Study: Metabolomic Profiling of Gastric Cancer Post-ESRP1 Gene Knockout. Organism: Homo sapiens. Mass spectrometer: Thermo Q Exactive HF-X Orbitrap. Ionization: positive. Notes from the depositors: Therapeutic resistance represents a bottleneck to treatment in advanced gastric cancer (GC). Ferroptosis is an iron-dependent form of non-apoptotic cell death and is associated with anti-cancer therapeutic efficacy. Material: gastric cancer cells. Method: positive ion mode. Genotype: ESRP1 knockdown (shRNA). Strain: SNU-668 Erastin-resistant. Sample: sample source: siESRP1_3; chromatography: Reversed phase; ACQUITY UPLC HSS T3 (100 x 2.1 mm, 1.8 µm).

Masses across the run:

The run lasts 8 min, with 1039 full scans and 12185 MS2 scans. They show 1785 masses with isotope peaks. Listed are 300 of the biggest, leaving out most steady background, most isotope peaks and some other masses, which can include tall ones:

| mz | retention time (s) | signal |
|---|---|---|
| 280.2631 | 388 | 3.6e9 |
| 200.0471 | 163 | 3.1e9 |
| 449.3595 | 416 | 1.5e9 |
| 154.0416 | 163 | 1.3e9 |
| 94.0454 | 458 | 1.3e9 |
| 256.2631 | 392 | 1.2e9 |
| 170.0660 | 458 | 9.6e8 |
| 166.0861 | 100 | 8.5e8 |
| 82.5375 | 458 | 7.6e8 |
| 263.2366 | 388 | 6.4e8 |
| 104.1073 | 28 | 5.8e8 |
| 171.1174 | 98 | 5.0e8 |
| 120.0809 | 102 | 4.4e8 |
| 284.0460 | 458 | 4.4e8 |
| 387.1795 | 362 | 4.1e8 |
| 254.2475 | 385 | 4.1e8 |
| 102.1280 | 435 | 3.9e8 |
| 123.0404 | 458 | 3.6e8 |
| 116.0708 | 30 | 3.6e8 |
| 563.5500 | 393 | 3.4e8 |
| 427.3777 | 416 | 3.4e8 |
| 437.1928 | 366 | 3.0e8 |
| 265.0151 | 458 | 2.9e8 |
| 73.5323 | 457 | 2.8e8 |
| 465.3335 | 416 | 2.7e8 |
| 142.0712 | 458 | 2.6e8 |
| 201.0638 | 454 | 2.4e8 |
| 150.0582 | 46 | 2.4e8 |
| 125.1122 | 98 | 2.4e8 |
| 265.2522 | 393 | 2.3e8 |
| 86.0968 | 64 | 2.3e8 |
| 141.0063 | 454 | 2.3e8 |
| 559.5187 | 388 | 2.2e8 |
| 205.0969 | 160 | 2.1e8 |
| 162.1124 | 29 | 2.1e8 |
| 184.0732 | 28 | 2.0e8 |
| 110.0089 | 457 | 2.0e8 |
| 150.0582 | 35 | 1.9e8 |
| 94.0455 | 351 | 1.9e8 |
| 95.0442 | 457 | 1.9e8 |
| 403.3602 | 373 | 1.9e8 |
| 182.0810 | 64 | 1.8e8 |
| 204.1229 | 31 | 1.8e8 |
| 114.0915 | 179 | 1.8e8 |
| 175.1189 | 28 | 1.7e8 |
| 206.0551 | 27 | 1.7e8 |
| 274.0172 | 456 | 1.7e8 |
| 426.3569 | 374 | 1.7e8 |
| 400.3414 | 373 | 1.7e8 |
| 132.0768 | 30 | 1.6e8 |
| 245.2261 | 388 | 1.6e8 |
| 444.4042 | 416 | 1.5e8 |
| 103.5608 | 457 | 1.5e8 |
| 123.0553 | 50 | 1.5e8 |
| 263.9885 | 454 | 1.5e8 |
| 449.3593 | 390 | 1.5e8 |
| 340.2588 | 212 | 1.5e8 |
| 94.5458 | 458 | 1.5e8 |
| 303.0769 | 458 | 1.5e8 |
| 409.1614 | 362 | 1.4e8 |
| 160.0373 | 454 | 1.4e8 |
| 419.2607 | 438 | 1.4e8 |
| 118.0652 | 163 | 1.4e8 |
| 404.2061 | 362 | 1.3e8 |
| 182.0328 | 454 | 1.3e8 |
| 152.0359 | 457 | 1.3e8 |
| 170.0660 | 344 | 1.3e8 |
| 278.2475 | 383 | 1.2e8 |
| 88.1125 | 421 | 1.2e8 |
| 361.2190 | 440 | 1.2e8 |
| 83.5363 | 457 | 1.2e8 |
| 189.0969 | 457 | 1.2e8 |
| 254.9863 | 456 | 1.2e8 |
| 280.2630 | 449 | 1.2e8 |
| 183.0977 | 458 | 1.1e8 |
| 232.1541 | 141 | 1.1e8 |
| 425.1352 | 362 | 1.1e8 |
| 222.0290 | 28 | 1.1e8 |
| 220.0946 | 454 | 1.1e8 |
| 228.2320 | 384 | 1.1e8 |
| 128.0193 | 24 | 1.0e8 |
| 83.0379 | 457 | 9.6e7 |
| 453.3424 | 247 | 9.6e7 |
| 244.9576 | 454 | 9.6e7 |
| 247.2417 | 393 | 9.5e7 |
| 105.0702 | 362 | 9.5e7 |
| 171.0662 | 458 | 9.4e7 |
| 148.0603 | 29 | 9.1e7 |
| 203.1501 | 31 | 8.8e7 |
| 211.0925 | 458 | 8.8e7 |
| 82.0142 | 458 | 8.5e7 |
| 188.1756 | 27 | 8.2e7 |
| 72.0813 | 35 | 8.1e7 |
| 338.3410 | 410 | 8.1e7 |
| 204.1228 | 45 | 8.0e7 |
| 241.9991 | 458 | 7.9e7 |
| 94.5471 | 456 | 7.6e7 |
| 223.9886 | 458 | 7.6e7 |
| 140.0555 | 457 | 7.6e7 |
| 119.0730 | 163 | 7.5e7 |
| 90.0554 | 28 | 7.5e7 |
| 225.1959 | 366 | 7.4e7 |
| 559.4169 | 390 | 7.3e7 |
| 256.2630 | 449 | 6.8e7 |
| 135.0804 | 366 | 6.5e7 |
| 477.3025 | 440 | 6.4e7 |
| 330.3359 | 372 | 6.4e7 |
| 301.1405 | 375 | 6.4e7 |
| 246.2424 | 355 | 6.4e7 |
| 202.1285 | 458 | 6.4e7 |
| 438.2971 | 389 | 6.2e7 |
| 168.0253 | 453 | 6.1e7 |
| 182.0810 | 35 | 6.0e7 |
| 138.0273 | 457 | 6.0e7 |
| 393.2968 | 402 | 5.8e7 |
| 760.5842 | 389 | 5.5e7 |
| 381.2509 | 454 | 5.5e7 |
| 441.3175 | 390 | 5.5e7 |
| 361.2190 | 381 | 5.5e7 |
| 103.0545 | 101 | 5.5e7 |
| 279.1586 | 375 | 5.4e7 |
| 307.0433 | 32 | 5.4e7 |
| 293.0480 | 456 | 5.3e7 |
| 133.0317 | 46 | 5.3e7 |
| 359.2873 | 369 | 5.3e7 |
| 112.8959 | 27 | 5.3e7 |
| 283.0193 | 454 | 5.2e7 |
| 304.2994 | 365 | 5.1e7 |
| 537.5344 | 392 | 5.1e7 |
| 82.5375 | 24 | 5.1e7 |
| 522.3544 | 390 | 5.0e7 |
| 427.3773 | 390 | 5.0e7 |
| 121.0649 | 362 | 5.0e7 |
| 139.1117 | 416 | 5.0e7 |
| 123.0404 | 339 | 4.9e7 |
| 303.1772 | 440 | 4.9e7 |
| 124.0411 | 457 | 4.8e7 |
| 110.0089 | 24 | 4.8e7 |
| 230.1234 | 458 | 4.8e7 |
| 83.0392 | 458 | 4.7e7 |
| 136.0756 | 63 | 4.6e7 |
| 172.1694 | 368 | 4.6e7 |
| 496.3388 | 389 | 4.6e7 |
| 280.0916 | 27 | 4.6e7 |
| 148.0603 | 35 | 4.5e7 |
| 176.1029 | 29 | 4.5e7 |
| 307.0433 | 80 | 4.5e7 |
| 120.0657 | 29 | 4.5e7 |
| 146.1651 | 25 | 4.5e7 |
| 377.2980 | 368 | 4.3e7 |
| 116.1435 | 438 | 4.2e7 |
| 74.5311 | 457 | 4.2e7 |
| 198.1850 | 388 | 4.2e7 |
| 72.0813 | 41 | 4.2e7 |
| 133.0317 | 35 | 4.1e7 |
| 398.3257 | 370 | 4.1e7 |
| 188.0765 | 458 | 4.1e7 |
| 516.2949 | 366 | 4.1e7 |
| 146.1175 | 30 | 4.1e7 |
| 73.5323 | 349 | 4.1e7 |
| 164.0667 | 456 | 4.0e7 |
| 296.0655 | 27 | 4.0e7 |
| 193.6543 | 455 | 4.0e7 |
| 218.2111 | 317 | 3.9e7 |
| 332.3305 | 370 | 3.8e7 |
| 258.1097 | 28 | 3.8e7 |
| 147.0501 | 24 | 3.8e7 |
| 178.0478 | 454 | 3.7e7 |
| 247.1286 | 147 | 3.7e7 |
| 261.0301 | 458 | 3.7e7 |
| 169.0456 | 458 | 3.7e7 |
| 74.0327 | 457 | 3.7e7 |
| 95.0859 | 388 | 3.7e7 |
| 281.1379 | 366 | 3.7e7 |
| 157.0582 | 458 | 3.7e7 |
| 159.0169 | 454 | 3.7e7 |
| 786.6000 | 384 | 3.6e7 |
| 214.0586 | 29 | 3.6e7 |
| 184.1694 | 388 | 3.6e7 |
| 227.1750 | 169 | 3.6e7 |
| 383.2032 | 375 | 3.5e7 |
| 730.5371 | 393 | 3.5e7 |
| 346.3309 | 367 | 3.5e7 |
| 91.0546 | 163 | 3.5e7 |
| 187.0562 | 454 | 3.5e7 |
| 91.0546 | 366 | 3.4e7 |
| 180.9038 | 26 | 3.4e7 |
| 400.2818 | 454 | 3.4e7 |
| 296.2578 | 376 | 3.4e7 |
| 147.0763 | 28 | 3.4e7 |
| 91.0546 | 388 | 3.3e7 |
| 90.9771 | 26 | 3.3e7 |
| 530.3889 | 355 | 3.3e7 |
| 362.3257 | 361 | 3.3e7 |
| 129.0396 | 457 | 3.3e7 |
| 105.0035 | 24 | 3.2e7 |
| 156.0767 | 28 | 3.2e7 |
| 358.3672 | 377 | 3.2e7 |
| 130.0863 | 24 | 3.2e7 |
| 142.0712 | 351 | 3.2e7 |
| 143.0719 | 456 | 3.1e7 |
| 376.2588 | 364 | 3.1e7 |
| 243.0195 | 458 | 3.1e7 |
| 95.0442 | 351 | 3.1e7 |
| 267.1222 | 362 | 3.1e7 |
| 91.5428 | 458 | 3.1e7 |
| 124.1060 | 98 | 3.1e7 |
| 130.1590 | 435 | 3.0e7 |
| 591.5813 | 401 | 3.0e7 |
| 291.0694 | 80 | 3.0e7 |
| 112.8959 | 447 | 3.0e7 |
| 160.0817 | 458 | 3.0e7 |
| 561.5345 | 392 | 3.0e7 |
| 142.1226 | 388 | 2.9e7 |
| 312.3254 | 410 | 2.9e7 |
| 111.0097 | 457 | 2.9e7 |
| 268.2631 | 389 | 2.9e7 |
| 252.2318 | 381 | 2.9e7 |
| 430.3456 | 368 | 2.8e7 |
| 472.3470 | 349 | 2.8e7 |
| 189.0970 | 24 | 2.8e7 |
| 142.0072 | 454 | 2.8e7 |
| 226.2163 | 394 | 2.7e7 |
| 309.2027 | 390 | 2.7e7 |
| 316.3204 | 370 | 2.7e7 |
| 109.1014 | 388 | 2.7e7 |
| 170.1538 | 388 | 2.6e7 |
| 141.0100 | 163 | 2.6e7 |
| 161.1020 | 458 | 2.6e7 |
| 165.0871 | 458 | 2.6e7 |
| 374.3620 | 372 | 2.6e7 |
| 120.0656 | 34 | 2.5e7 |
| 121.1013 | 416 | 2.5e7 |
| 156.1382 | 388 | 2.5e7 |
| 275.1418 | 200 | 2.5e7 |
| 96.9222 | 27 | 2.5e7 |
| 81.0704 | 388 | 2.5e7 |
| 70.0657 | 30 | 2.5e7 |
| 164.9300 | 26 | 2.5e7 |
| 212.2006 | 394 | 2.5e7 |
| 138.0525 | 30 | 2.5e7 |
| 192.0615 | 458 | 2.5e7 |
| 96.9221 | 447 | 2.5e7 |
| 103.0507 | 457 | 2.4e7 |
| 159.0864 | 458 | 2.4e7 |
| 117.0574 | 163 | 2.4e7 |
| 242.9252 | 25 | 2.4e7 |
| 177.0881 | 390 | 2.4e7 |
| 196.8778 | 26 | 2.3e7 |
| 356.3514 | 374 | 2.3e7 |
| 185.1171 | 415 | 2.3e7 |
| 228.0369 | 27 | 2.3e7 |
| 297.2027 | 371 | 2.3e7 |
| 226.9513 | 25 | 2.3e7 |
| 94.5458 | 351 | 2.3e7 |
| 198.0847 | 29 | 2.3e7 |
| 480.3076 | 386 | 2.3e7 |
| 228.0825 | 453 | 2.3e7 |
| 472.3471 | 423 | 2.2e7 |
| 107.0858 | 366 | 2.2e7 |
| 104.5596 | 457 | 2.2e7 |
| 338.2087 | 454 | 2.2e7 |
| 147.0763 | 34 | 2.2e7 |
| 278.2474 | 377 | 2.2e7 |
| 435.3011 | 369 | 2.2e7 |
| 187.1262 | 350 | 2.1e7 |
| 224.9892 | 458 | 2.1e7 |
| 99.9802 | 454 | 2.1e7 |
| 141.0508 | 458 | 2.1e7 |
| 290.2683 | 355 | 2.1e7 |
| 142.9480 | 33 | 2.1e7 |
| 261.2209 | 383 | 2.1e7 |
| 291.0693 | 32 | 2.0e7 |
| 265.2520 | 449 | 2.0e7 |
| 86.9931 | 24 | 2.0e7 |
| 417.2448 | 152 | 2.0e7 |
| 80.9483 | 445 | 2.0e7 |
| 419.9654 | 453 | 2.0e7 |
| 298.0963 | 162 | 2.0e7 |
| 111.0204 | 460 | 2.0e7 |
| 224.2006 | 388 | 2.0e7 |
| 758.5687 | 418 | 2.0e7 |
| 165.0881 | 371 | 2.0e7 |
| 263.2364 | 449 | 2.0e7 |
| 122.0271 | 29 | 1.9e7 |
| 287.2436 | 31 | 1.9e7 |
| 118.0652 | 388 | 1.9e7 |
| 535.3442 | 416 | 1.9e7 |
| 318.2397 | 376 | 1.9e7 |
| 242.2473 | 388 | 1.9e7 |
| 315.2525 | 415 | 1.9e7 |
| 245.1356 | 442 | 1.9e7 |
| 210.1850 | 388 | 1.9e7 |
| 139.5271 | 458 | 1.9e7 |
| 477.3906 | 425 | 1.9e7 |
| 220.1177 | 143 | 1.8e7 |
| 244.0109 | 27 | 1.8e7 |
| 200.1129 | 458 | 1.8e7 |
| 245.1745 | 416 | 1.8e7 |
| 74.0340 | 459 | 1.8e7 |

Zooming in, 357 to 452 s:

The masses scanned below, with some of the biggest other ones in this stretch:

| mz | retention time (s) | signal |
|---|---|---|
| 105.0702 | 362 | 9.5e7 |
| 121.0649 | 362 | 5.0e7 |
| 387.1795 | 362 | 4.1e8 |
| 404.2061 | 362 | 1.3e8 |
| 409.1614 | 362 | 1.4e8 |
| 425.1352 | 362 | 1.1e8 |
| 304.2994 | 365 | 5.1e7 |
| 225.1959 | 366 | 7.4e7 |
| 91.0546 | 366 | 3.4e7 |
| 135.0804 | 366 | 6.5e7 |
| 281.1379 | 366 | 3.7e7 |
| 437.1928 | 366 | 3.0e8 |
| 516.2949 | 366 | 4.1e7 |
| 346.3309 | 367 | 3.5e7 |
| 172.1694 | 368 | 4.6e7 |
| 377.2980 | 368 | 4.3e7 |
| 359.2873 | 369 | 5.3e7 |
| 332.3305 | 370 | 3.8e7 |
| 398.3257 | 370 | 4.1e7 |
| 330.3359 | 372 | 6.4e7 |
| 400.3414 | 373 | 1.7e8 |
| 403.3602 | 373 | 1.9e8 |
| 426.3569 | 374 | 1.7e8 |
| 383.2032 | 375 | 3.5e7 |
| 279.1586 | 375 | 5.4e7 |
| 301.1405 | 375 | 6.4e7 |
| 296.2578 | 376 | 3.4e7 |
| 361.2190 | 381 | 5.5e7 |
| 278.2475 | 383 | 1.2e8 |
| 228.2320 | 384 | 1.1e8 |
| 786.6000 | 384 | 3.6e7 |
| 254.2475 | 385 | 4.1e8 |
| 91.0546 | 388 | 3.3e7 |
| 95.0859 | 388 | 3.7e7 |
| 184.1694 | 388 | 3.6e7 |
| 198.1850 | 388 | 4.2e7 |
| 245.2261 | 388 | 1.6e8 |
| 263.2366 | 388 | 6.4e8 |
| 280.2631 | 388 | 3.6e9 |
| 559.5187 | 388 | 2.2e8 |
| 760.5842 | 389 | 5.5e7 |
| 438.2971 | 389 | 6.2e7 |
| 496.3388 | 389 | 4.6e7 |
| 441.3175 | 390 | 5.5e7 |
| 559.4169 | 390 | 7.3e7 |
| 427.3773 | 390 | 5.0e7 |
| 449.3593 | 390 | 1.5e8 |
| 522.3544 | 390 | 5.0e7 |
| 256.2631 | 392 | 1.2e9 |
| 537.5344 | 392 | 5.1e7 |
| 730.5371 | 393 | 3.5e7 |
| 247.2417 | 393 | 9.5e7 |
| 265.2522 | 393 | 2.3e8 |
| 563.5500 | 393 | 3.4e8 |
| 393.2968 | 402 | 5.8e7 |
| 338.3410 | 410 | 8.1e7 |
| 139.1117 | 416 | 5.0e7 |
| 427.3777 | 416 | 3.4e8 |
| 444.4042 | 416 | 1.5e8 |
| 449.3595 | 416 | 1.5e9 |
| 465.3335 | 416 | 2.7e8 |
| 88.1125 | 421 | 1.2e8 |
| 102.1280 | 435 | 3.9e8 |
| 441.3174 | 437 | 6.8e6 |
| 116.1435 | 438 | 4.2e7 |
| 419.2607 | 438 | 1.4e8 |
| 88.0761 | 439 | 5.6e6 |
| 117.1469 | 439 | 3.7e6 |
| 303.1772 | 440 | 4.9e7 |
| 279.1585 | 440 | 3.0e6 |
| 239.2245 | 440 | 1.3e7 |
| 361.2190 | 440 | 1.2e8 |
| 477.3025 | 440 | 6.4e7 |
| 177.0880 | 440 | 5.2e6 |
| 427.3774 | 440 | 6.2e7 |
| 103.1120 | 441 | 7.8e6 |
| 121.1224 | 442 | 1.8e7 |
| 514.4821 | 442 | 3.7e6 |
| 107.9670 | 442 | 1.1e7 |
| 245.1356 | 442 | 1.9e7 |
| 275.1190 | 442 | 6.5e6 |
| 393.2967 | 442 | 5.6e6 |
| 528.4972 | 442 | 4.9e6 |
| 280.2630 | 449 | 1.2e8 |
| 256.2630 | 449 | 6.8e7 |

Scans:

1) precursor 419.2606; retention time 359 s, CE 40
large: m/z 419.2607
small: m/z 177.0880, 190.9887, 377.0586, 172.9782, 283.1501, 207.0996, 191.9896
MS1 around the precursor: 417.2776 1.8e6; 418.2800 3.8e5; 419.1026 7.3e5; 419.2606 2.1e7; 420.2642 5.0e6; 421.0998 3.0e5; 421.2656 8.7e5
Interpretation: The ion is C19H40NaO8+. This ion alone may not settle the call.

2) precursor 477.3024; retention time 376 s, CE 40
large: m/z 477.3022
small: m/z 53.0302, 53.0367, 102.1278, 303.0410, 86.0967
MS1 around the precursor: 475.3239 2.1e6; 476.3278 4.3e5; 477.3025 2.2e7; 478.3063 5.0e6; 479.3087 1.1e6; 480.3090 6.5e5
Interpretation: By mass alone: 102.1278 C6H16N+, 86.0967 C5H12N+. Possible markers: 86.0967 (leucine or isoleucine immonium).

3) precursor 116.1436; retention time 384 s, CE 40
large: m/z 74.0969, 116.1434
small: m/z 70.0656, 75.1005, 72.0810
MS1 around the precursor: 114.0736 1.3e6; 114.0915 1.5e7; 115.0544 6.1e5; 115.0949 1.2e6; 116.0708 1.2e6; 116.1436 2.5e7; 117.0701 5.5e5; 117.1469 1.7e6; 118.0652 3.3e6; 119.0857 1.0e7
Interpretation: C7H18N+; most likely C7H17N as [M+H]+. No structure assigned. (p = 0.89). Likely class: Organonitrogen compounds.
Peak formulas, by exact mass:
116.1434 = precursor
74.0969 = C4H12N+ (loss of C3H6)
Possible structures for C7H17N [M+H]+ (probability):
Butylisopropylamine, CCCCNC(C)C (17%)
methanidyl(dipropyl)azanium, [CH2-][NH+](CCC)CCC (3%)
none of these (80%)

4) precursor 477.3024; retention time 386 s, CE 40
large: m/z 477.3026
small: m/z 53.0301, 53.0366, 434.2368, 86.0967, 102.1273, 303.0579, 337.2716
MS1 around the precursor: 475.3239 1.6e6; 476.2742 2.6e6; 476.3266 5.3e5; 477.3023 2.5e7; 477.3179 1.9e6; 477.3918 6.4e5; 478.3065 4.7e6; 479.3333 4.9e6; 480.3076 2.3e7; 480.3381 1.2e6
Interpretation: By mass alone: 102.1273 C6H16N+, 86.0967 C5H12N+. Possible markers: 86.0967 (leucine or isoleucine immonium).

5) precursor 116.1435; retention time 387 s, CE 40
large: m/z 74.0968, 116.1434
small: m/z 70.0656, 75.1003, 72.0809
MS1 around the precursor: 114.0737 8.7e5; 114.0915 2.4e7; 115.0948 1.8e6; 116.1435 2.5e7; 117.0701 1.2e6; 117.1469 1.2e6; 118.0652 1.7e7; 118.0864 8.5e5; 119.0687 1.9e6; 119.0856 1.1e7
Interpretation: C7H18N+; most likely C7H17N as [M+H]+. No structure assigned. (p = 0.89).
Peak formulas, by exact mass:
116.1434 = precursor
74.0968 = C4H12N+ (loss of C3H6)
Possible structures for C7H17N [M+H]+ (probability):
Butylisopropylamine, CCCCNC(C)C (17%)
methanidyl(dipropyl)azanium, [CH2-][NH+](CCC)CCC (3%)
none of these (80%)

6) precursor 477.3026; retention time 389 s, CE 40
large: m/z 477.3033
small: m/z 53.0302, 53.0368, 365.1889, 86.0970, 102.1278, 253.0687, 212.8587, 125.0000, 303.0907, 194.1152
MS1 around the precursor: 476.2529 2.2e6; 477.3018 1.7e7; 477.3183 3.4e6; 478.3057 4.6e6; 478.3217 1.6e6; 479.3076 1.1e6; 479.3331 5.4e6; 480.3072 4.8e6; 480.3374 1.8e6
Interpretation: By mass alone: 102.1278 C6H16N+, 86.0970 C5H12N+. Possible markers: 86.0970 (leucine or isoleucine immonium).

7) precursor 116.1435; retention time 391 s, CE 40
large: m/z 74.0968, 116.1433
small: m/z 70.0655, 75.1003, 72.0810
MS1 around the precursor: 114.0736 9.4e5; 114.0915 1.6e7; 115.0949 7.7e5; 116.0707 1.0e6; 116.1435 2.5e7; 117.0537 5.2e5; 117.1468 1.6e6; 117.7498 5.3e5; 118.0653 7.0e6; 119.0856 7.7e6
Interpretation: C7H18N+; most likely C7H17N as [M+H]+. No structure assigned. (p = 0.89).
Peak formulas, by exact mass:
116.1433 = precursor
74.0968 = C4H12N+ (loss of C3H6)
Possible structures for C7H17N [M+H]+ (probability):
Butylisopropylamine, CCCCNC(C)C (17%)
methanidyl(dipropyl)azanium, [CH2-][NH+](CCC)CCC (3%)
none of these (80%)

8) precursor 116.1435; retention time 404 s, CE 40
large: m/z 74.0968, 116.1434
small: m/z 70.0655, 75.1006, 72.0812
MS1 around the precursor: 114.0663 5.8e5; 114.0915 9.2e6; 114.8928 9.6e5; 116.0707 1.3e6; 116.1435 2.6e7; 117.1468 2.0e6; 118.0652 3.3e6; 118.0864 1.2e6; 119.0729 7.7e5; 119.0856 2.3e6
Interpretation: C7H18N+; most likely C7H17N as [M+H]+. No structure assigned. (p = 0.89).
Peak formulas, by exact mass:
116.1434 = precursor
74.0968 = C4H12N+ (loss of C3H6)
Possible structures for C7H17N [M+H]+ (probability):
Butylisopropylamine, CCCCNC(C)C (17%)
methanidyl(dipropyl)azanium, [CH2-][NH+](CCC)CCC (3%)
none of these (80%)

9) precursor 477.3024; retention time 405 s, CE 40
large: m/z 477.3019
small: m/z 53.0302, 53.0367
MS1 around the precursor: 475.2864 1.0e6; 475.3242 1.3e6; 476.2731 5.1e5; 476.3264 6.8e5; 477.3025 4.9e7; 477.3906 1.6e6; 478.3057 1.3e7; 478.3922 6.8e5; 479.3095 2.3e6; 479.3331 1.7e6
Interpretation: The ion is C22H46NaO9+. This ion alone may not settle the call.

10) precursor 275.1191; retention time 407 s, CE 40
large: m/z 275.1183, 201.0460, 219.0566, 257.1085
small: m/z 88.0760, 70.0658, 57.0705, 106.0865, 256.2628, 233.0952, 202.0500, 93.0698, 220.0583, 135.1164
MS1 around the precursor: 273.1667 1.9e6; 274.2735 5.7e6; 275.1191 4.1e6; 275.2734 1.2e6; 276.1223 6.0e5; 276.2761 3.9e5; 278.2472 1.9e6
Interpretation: Losses from the precursor: H2O to 257.1085, C4H8 to 219.0566. By mass alone: 135.1164 C10H15+, 106.0865 C4H12NO2+, 93.0698 C7H9+, 88.0760 C4H10NO+, 70.0658 C4H8N+, 57.0705 C4H9+.

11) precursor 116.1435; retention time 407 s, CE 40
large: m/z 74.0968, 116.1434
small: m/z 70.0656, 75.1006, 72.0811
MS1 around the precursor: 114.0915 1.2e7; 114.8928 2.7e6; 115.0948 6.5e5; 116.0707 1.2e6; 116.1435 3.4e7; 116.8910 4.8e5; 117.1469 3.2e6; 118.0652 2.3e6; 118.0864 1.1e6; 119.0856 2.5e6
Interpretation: C7H18N+; most likely C7H17N as [M+H]+. No structure assigned. (p = 0.89). Likely class: Organonitrogen compounds.
Peak formulas, by exact mass:
116.1434 = precursor
74.0968 = C4H12N+ (loss of C3H6)
Possible structures for C7H17N [M+H]+ (probability):
Butylisopropylamine, CCCCNC(C)C (17%)
methanidyl(dipropyl)azanium, [CH2-][NH+](CCC)CCC (3%)
none of these (80%)

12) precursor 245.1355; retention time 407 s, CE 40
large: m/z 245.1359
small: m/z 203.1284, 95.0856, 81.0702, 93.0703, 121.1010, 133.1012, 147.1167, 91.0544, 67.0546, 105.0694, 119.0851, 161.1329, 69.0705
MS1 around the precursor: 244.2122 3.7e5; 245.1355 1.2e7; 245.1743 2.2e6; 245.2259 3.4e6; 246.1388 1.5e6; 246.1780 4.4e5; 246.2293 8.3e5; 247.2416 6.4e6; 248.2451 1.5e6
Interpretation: By mass alone: 161.1329 C12H17+, 147.1167 C11H15+, 133.1012 C10H13+, 121.1010 C9H13+, 119.0851 C9H11+, 95.0856 C7H11+, 93.0703 C7H9+, 91.0544 C7H7+, 81.0702 C6H9+, 69.0705 C5H9+, 67.0546 C5H7+. Possible markers: 91.0544 (benzyl or tropylium). Tentative formulas, best first: C10H22NaO5+ 0.19.

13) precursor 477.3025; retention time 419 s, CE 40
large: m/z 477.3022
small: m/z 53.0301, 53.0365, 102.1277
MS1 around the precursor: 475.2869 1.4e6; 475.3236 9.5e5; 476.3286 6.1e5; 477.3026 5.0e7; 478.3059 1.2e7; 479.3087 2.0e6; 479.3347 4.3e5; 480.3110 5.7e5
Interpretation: The ion is C22H46NaO9+. This ion alone may not settle the call.

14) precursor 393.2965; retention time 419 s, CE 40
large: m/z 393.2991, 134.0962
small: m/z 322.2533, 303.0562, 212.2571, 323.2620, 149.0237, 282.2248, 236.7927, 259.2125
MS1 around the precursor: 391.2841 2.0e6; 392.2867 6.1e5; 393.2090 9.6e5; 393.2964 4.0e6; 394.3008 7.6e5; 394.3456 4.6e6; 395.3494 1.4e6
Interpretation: The ion is C22H42NaO4+. A better scan would help confirm this.

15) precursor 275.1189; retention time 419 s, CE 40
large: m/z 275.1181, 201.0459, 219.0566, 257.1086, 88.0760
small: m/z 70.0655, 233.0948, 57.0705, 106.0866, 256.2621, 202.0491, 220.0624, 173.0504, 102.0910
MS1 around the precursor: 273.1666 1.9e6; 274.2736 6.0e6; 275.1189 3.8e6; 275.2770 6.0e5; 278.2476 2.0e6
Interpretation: Losses from the precursor: H2O to 257.1086, C4H8 to 219.0566. By mass alone: 106.0866 C4H12NO2+, 88.0760 C4H10NO+, 70.0655 C4H8N+, 57.0705 C4H9+. Possible markers: 70.0655 (proline immonium). Tentative formulas, best first: C15H16FN2O2+ 0.09.

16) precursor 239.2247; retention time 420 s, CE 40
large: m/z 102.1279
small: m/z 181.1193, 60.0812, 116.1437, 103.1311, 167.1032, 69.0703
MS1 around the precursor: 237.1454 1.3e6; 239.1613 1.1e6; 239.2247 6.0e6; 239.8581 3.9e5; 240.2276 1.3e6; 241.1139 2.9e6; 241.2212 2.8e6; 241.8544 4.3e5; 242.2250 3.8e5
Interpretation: By mass alone: 116.1437 C7H18N+, 102.1279 C6H16N+, 60.0812 C3H10N+.

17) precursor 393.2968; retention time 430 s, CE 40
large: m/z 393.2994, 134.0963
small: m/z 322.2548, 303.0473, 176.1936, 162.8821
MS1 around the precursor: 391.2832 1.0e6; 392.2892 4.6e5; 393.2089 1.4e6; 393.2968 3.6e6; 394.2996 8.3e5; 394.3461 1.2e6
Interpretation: By mass alone: 134.0963 C9H12N+.

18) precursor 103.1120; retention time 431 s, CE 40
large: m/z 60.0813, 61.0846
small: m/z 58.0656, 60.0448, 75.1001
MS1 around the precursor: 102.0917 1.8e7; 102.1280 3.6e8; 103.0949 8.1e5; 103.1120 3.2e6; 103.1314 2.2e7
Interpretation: By mass alone: 60.0813 C3H10N+, 58.0656 C3H8N+. The spectrum may be mixed.

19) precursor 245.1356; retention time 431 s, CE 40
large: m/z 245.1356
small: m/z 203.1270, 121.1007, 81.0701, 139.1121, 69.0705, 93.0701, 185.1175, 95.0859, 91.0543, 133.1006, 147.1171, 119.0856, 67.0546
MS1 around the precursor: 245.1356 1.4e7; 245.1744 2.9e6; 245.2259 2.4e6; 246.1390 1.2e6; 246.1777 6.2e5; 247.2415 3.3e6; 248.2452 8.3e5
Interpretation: By mass alone: 147.1171 C11H15+, 119.0856 C9H11+, 95.0859 C7H11+, 93.0701 C7H9+, 91.0543 C7H7+, 81.0701 C6H9+, 69.0705 C5H9+, 67.0546 C5H7+. Possible markers: 91.0543 (benzyl or tropylium).

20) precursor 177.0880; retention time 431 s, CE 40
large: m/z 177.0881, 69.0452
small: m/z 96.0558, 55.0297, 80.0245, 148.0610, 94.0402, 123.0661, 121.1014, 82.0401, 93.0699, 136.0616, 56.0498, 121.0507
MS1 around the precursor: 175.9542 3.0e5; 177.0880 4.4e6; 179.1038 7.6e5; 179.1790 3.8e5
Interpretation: C7H9N6+; most likely C7H8N6 as [M+H]+. No structure assigned. (p = 0.79).
Peak formulas, by exact mass:
177.0881 = precursor
148.0610 = C6H6N5+ (loss of CH3N)
136.0616 = C5H6N5+ (loss of C2H3N)
123.0661 = C5H7N4+ (loss of C2H2N2)
121.0507 = C5H5N4+ (loss of C2H4N2)
96.0558 = C4H6N3+ (loss of C3H3N3)
94.0402 = C4H4N3+ (loss of C3H5N3)
82.0401 = C3H4N3+ (loss of C4H5N3)
80.0245 = C3H2N3+ (loss of C4H7N3)
69.0452 = C3H5N2+ (loss of C4H4N4)
56.0498 = C3H6N+ (loss of C4H3N5)
55.0297 = C2H3N2+ (loss of C5H6N4)

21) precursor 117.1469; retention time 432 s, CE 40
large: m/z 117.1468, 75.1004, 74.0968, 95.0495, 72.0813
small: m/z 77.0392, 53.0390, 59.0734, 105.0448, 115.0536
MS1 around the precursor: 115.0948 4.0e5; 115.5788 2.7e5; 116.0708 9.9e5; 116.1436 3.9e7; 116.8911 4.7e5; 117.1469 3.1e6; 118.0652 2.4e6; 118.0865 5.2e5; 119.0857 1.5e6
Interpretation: The ion is C7H18N+. What was isolated is the M+1 isotope of that ion.

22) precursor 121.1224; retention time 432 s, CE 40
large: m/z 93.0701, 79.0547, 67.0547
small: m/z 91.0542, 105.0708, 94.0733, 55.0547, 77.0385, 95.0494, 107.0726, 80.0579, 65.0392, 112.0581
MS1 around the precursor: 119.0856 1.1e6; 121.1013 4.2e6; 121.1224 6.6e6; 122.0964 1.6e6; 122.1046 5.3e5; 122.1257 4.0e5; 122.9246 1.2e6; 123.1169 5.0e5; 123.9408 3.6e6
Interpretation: Not annotated.

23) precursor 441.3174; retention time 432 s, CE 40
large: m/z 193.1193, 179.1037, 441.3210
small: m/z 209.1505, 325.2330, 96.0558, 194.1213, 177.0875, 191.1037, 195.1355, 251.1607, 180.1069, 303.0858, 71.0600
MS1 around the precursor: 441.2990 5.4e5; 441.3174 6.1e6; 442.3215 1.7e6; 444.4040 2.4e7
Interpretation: By mass alone: 96.0558 C4H6N3+. Tentative formulas, best first: C21H41N6O4+ 0.11.

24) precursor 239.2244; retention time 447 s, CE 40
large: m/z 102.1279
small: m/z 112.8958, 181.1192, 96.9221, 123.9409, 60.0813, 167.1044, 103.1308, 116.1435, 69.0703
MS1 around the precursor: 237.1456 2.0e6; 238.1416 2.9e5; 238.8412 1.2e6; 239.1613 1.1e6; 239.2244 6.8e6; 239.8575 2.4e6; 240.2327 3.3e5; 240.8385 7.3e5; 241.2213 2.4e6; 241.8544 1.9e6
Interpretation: By mass alone: 102.1279 C6H16N+, 60.0813 C3H10N+.

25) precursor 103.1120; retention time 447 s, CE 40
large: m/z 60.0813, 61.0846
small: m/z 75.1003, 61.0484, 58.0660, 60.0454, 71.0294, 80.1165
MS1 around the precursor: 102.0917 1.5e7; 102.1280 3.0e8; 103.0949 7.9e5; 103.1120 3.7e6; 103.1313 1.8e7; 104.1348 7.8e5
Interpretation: Tentative composition C6H15O+. This ion alone may not settle the call. The spectrum may be mixed.

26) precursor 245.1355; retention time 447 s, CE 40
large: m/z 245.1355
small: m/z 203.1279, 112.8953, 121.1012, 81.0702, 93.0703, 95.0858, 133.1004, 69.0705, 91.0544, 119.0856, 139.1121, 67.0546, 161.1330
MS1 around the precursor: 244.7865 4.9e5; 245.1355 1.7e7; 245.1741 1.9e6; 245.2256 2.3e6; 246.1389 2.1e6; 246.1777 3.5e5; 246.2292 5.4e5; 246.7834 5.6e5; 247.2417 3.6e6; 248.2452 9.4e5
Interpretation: By mass alone: 161.1330 C12H17+, 121.1012 C9H13+, 119.0856 C9H11+, 95.0858 C7H11+, 93.0703 C7H9+, 91.0544 C7H7+, 81.0702 C6H9+, 69.0705 C5H9+, 67.0546 C5H7+. Possible markers: 91.0544 (benzyl or tropylium).

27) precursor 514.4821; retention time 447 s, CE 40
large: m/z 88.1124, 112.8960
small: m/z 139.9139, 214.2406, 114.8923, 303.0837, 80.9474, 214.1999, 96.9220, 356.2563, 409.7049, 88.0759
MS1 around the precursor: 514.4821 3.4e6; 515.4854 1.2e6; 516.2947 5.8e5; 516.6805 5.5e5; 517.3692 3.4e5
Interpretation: By mass alone: 88.1124 C5H14N+. Tentative formulas, best first: C31H64NO4+ 0.43.

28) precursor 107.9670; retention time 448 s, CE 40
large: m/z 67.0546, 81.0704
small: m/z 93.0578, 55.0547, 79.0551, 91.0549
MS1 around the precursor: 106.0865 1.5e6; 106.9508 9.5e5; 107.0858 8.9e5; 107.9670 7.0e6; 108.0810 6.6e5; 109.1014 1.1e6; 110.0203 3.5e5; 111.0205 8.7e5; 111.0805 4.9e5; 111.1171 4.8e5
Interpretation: No annotation.

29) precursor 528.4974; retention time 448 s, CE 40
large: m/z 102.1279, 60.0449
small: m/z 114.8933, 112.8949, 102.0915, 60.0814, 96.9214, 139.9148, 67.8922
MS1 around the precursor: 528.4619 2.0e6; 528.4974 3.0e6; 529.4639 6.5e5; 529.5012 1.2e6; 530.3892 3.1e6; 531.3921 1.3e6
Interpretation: By mass alone: 102.1279 C6H16N+, 102.0915 C5H12NO+, 60.0814 C3H10N+, 60.0449 C2H6NO+. Tentative formulas, best first: C32H66NO4+ 0.83.

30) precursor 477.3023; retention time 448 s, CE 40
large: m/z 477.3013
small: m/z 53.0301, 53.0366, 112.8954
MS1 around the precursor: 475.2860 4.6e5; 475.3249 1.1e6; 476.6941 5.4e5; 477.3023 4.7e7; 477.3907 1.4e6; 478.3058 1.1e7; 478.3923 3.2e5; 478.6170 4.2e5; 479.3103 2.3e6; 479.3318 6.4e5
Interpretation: The ion is C22H46NaO9+. This ion alone may not settle the call.

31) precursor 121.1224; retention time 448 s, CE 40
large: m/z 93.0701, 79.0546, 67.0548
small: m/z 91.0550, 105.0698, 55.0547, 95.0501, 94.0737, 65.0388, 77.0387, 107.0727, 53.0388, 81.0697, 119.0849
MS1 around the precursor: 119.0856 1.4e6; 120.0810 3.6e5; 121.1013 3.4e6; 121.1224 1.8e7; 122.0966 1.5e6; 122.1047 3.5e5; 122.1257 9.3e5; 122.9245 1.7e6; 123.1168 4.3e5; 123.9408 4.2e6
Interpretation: No confident match or formula.

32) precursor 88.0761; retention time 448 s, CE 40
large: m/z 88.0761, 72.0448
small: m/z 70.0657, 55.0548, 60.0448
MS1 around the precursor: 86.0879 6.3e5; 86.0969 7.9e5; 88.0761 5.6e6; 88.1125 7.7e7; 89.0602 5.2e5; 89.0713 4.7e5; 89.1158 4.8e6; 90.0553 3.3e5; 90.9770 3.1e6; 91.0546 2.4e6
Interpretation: C4H10NO+; most likely C4H9NO as [M+H]+. No structure assigned. (p = 0.88) The spectrum may be mixed.
Peak formulas, by exact mass:
88.0761 = precursor
72.0448 = C3H6NO+ (loss of CH4)
70.0657 = C4H8N+ (loss of H2O)
60.0448 = C2H6NO+ (loss of C2H4)
Possible structures for C4H9NO [M+H]+ (probability):
Butyramide, CCCC(N)=O (18%)
Dimethylacetamide, CC(=O)N(C)C (15%)
Isobutyramide, CC(C)C(N)=O (6%)
3-aminobut-3-en-1-ol, C=C(N)CCO (6%)
none of these (55%)

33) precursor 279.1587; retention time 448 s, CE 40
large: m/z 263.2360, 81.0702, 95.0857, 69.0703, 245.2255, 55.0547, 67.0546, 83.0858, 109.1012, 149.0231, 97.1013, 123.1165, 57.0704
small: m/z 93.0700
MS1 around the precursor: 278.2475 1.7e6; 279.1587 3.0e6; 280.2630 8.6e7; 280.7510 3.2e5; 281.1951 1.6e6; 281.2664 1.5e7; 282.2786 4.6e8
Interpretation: C16H23O4+; most likely C16H22O4 as [M+H]+. No structure assigned. (p = 0.98). Likely class: Benzene and substituted derivatives.
Peak formulas, by exact mass:
149.0231 = C8H5O3+ (loss of C8H18O)
123.1165 = C9H15+ (loss of C7H8O4)
109.1012 = C8H13+ (loss of C8H10O4)
97.1013 = C7H13+ (loss of C9H10O4)
95.0857 = C7H11+ (loss of C9H12O4)
93.0700 = C7H9+ (loss of C9H14O4)
83.0858 = C6H11+ (loss of C10H12O4)
81.0702 = C6H9+ (loss of C10H14O4)
69.0703 = C5H9+
67.0546 = C5H7+
57.0704 = C4H9+
55.0547 = C4H7+

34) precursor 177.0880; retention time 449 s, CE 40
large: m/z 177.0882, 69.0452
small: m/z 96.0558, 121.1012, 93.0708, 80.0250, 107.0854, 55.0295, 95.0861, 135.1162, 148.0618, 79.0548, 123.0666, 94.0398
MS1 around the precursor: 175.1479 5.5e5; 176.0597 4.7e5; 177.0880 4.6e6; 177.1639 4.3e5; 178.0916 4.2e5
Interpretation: C7H9N6+; most likely C7H8N6 as [M+H]+. No structure assigned. (p = 0.79).
Peak formulas, by exact mass:
177.0882 = precursor
148.0618 = C6H6N5+ (loss of CH3N)
123.0666 = C5H7N4+ (loss of C2H2N2)
96.0558 = C4H6N3+ (loss of C3H3N3)
94.0398 = C4H4N3+ (loss of C3H5N3)
80.0250 = C3H2N3+ (loss of C4H7N3)
69.0452 = C3H5N2+ (loss of C4H4N4)
55.0295 = C2H3N2+ (loss of C5H6N4)

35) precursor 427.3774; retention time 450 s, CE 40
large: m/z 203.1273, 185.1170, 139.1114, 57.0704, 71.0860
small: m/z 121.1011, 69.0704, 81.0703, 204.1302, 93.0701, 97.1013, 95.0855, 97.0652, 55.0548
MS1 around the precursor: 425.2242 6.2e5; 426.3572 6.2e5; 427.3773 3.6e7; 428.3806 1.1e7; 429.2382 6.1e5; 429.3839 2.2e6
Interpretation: C26H51O4+; most likely C26H50O4 as [M+H]+. No structure assigned. (p = 0.99).
Peak formulas, by exact mass:
203.1273 = C10H19O4+
185.1170 = C10H17O3+
139.1114 = C9H15O+
121.1011 = C9H13+
97.1013 = C7H13+
97.0652 = C6H9O+
95.0855 = C7H11+
93.0701 = C7H9+
81.0703 = C6H9+
71.0860 = C5H11+
69.0704 = C5H9+
57.0704 = C4H9+
Possible structures for C26H50O4 [M+H]+ (probability):
bis (2ethylhexyl) sebacate, CCCCC(CC)COC(=O)CCCCCCCCC(=O)OCC(CC)CCCC (11%)
Dioctyl sebacate, CCCCCCCCOC(=O)CCCCCCCCC(=O)OCCCCCCCC (8%)
none of these (81%)

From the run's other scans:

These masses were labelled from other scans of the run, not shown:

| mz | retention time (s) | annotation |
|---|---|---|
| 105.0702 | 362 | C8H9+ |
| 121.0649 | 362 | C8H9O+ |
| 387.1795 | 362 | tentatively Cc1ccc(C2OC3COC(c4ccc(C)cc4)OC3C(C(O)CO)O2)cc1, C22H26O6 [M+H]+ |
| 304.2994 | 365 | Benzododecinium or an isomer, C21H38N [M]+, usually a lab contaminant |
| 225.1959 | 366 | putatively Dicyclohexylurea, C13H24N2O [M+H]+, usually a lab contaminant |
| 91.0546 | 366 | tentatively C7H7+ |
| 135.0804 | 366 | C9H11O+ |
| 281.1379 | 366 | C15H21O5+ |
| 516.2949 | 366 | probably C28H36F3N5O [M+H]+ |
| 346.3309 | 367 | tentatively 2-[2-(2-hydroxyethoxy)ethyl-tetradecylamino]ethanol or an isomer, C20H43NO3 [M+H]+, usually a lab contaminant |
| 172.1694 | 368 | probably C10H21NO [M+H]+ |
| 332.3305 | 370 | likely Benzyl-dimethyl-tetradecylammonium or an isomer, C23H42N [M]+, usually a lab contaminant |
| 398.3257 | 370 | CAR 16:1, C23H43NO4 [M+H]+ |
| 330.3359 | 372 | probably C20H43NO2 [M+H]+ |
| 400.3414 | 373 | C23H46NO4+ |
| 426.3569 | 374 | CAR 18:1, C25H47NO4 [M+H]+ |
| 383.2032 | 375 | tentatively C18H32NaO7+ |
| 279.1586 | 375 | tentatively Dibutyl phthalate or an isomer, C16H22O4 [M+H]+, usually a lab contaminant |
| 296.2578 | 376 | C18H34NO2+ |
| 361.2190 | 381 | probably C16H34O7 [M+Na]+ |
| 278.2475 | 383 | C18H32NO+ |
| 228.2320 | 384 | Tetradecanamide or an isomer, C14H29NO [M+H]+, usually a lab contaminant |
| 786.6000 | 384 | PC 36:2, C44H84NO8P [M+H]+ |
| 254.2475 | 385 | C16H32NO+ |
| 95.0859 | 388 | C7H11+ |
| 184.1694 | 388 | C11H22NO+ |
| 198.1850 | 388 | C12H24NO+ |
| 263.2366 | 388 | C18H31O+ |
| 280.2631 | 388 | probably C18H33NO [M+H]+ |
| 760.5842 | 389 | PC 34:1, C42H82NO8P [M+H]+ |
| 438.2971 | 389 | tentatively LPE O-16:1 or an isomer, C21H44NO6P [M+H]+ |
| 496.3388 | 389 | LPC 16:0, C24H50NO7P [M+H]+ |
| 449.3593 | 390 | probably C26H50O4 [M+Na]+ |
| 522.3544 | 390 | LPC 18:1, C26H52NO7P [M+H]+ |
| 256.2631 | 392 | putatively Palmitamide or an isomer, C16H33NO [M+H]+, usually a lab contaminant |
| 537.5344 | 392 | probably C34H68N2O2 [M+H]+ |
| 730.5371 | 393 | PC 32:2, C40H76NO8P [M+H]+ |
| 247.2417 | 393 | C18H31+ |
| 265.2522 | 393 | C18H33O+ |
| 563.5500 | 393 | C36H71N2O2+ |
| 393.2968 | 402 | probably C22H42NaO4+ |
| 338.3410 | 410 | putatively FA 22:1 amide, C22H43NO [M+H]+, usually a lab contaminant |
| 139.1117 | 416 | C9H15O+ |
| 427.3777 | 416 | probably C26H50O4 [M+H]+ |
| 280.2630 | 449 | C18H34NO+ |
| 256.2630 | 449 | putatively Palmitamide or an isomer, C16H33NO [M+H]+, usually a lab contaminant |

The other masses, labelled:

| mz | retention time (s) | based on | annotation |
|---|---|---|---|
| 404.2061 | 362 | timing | probably [M+NH4]+ of the molecule that gives 387.1795 (C22H26O6) |
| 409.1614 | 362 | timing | probably [M+Na]+ of the molecule that gives 387.1795 (C22H26O6) |
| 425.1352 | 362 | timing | probably [M+K]+ of the molecule that gives 387.1795 (C22H26O6) |
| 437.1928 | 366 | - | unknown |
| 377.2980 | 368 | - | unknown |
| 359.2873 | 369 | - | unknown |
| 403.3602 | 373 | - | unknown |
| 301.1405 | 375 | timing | probably [M+Na]+ of the molecule that gives 279.1586 (tentatively Dibutyl phthalate or an isomer), usually a lab contaminant |
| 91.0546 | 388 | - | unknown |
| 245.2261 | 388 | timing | probably [M+H-H2O]+ of the molecule that gives 263.2366 (C18H30O) |
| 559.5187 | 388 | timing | probably [2M+H]+ of the molecule that gives 280.2631 (C18H33NO) |
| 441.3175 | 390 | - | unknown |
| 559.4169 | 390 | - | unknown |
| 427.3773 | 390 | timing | probably [M+H]+ of the molecule that gives 449.3593 (C26H50O4) |
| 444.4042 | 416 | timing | probably [M+NH4]+ of the molecule that gives 427.3777 (C26H50O4) |
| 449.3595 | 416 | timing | probably [M+Na]+ of the molecule that gives 427.3777 (C26H50O4) |
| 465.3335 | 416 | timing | probably [M+K]+ of the molecule that gives 427.3777 (C26H50O4) |
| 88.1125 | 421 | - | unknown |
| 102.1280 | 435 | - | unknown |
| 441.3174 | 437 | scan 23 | unknown |
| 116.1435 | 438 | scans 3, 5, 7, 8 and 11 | probably C7H17N [M+H]+ |
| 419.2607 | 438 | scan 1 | probably C19H40NaO8+ |
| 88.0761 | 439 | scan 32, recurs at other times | probably C4H9NO [M+H]+ (the spectrum may be mixed) (perhaps background, or a peak's tail) |
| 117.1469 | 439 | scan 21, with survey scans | probably an isotope peak of 116.1435 |
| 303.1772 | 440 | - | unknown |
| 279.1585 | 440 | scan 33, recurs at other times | probably C16H22O4 [M+H]+ (perhaps background, or a peak's tail) |
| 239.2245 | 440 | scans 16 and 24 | unknown |
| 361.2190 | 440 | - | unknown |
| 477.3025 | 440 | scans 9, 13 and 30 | probably C22H46NaO9+ |
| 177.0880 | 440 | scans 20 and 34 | probably C7H8N6 [M+H]+ |
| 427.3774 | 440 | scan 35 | probably C26H50O4 [M+H]+ |
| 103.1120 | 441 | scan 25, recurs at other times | tentatively C6H15O+ (the spectrum may be mixed) (perhaps background, or a peak's tail) |
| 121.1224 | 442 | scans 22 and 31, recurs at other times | unknown (perhaps background, or a peak's tail) |
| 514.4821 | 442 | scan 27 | unknown |
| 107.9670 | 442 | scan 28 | unknown |
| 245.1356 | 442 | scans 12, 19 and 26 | unknown |
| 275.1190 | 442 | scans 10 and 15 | unknown |
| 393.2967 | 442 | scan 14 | probably C22H42NaO4+ |
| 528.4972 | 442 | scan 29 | unknown |

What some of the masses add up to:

- At 362 s, 4 masses probably come from one molecule, tentatively Cc1ccc(C2OC3COC(c4ccc(C)cc4)OC3C(C(O)CO)O2)cc1 (C22H26O6): 387.1795 [M+H]+, 409.1614 [M+Na]+, 404.2061 [M+NH4]+ and 425.1352 [M+K]+.
- At 375 s, 2 masses probably come from one molecule, tentatively Dibutyl phthalate or an isomer (C16H22O4), usually a lab contaminant: 279.1586 [M+H]+ and 301.1405 [M+Na]+.
- At 388 s, 2 masses probably come from one molecule, C18H33NO: 280.2631 [M+H]+ and 559.5187 [2M+H]+.
- At 388 s, 2 masses probably come from one molecule, C18H30O: 263.2366 [M+H]+ and 245.2261 [M+H-H2O]+.
- At 390 s, 2 masses probably come from one molecule, C26H50O4: 449.3593 [M+Na]+ and 427.3773 [M+H]+.
- At 416 s, 4 masses probably come from one molecule, C26H50O4: 427.3777 [M+H]+, 449.3595 [M+Na]+, 444.4042 [M+NH4]+ and 465.3335 [M+K]+.